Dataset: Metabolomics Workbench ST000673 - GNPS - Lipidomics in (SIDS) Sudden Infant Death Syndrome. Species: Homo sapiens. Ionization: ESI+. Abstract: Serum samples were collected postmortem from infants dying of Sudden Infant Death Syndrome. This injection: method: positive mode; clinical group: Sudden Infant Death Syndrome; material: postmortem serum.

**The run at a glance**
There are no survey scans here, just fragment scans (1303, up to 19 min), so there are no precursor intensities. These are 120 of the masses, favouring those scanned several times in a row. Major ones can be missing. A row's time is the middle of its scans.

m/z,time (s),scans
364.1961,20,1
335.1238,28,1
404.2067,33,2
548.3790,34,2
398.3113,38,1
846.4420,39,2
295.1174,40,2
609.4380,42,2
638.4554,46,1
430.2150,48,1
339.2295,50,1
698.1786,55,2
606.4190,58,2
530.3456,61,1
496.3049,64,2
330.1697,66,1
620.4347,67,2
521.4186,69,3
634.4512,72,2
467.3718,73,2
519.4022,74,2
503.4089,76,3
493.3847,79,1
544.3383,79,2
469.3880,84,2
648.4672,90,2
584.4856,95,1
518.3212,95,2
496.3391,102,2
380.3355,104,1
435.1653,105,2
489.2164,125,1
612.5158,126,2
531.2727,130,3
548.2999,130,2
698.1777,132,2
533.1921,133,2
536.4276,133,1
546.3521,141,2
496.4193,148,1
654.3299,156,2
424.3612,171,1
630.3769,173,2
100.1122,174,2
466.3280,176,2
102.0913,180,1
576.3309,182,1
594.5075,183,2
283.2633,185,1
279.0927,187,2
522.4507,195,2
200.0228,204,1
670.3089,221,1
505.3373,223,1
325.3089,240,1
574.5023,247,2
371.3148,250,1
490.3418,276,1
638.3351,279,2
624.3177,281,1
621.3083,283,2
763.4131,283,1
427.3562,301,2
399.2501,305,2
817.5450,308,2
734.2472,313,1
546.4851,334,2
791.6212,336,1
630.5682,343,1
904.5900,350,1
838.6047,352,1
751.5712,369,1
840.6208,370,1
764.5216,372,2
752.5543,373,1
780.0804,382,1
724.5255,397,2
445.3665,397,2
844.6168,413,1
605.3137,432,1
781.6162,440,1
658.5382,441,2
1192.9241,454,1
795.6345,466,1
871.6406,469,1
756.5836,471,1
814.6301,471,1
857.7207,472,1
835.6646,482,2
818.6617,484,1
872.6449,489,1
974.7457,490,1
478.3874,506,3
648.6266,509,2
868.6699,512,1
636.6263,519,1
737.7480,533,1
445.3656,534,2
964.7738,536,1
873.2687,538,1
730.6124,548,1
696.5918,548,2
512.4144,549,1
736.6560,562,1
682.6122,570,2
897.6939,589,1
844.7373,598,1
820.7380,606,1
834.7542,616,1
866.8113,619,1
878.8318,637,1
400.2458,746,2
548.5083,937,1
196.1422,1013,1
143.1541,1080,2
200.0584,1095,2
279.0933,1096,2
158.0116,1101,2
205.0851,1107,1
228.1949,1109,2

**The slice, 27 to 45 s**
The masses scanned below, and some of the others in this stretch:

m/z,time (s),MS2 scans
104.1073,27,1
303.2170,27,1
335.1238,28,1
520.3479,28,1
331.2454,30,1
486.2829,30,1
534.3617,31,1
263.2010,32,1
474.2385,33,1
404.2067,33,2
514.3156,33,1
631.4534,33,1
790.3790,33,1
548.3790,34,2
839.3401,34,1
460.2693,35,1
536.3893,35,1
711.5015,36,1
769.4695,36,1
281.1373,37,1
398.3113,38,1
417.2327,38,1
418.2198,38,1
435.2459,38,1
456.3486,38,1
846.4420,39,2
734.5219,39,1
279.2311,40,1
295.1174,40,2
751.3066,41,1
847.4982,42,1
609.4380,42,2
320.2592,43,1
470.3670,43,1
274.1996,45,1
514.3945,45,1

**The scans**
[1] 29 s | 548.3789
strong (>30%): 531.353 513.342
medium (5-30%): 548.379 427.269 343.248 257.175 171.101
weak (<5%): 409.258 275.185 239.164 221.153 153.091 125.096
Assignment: Ion C28H54NO9+, likely [M+NH4]+ of C28H50O9; structure open.
Peak assignments: 548.379 C28H54NO9+ (precursor); 531.353 C28H51O9+ (loss of NH3); 513.342 C28H49O8+ (loss of H2O + NH3); 343.248 C19H35O5+; 257.175 C14H25O4+; 171.101 C9H15O3+

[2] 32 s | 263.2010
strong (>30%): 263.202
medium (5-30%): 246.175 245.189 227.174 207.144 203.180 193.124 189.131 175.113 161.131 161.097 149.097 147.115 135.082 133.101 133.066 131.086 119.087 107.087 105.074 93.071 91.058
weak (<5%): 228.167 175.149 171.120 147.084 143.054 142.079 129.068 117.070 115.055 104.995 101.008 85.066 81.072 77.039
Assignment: Tentative composition C17H27O2+.

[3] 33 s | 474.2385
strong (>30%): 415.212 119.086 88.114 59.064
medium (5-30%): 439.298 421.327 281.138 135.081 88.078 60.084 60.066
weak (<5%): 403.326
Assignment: By mass alone: 135.081 C9H11O+, 119.086 C9H11+.

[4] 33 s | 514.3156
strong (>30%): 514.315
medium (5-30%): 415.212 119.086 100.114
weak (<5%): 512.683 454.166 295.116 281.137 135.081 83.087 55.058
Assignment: By mass alone: 135.081 C9H11O+, 119.086 C9H11+.

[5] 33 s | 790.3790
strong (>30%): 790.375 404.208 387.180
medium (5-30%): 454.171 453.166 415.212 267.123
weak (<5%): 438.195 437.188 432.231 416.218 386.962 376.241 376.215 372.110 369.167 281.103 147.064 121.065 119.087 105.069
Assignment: Tentative composition C44H56NO12+. This ion alone may not settle the call.
Peak assignments: 790.375 C44H56NO12+ (precursor); 454.171 C21H28NO10+; 415.212 C24H31O6+; 404.208 C22H30NO6+; 387.180 C22H27O6+; 267.123 C14H19O5+; 105.069 C8H9+

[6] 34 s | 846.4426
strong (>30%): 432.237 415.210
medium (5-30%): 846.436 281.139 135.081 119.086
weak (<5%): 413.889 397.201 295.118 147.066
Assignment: By mass alone: 135.081 C9H11O+, 119.086 C9H11+.

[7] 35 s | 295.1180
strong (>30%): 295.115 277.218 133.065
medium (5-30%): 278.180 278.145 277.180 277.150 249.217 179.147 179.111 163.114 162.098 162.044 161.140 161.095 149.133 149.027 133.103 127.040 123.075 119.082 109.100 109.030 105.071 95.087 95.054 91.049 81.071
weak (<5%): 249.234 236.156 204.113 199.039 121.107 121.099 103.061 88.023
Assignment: Losses from the precursor: C6H10O5 to 133.065. By mass alone: 161.140 C6H17N4O+, 149.133 C11H17+, 127.040 C6H7O3+.

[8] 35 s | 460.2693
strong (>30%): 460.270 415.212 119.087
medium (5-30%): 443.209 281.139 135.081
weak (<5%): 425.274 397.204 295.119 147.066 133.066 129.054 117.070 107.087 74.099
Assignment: Tentative composition C26H38NO6+.
Peak assignments: 460.270 C26H38NO6+ (precursor); 415.212 C24H31O6+ (loss of C2H7N); 281.139 C15H21O5+; 135.081 C9H11O+; 119.087 C9H11+

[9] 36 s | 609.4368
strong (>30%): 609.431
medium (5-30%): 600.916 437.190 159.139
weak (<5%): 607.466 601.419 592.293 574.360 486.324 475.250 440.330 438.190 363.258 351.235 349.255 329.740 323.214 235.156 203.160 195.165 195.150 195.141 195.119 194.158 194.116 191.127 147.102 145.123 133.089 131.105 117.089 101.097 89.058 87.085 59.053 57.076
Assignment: By mass alone: 147.102 C7H15O3+, 145.123 C8H17O2+, 101.097 C6H13O+.

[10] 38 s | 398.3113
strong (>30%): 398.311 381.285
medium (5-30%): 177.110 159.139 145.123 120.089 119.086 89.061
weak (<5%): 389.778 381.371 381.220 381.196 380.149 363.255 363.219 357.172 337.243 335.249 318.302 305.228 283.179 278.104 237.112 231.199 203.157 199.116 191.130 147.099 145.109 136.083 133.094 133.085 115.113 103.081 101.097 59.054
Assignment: Losses from the precursor: NH3 to 381.285. By mass alone: 119.086 C9H11+.

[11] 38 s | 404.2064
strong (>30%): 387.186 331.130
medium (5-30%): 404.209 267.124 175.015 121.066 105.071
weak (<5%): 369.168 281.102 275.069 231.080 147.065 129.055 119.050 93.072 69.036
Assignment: Tentative composition C22H30NO6+. Much of the strong signal is not assigned to this ion.

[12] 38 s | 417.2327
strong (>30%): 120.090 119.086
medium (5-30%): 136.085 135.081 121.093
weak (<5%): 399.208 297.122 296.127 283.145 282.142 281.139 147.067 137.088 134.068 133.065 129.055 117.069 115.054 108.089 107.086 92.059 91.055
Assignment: By mass alone: 135.081 C9H11O+, 119.086 C9H11+.

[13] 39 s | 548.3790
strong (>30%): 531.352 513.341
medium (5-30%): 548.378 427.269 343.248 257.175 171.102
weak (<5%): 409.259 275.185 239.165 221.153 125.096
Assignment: Ion C28H54NO9+, likely [M+NH4]+ of C28H50O9; structure open.
Peak assignments: 548.378 C28H54NO9+ (precursor); 531.352 C28H51O9+ (loss of NH3); 513.341 C28H49O8+ (loss of H2O + NH3); 343.248 C19H35O5+; 257.175 C14H25O4+; 171.102 C9H15O3+

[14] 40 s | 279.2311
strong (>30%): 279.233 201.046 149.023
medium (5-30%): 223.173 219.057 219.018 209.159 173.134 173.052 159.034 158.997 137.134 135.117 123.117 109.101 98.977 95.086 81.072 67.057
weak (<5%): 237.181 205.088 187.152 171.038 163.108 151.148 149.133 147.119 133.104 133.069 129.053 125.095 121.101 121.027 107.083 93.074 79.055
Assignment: By mass alone: 151.148 C11H19+, 149.133 C11H17+, 135.117 C10H15+, 123.117 C9H15+, 121.101 C9H13+, 109.101 C8H13+, 95.086 C7H11+, 79.055 C6H7+.

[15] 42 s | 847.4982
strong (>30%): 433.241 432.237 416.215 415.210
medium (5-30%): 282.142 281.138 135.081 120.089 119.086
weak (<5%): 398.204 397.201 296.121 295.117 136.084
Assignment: By mass alone: 135.081 C9H11O+, 119.086 C9H11+.

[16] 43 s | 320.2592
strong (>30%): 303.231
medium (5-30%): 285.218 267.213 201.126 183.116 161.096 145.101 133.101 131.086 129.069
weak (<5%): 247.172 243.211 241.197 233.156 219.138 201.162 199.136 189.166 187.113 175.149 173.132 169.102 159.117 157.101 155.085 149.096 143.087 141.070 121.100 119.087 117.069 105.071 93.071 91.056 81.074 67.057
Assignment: Ion formula C20H34NO2+; adduct and structure open.
Peak assignments: 303.231 C20H31O2+ (loss of NH3); 169.102 C13H13+; 161.096 C11H13O+; 157.101 C12H13+; 145.101 C11H13+; 133.101 C10H13+; 131.086 C10H11+; 129.069 C10H9+; 105.071 C8H9+

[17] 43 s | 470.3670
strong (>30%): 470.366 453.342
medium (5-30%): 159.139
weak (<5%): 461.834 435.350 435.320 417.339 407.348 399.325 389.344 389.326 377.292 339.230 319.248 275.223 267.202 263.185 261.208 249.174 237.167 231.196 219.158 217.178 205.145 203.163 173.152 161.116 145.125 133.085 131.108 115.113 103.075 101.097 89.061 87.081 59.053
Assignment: Losses from the precursor: NH3 to 453.342. By mass alone: 115.113 C7H15O+.

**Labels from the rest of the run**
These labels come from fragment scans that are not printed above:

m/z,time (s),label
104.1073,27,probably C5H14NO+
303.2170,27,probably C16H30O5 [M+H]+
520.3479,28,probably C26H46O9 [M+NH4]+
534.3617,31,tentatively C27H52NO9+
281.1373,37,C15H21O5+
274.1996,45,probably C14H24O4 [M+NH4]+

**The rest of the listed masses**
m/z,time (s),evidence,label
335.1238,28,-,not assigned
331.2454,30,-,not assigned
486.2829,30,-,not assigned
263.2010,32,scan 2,tentatively C17H27O2+
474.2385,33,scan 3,not assigned
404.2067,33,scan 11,tentatively C22H30NO6+ (the spectrum may be mixed)
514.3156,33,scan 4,not assigned
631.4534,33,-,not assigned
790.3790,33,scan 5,tentatively C44H56NO12+
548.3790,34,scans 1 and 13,probably C28H50O9 [M+NH4]+
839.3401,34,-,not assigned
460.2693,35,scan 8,tentatively C26H38NO6+
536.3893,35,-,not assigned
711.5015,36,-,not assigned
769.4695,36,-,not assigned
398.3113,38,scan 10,not assigned
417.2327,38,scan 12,not assigned
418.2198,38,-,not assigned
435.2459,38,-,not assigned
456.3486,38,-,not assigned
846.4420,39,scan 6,not assigned
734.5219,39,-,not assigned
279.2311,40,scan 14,not assigned
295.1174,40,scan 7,not assigned
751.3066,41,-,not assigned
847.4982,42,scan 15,not assigned
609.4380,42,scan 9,not assigned
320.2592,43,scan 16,C20H34NO2+
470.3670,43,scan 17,not assigned
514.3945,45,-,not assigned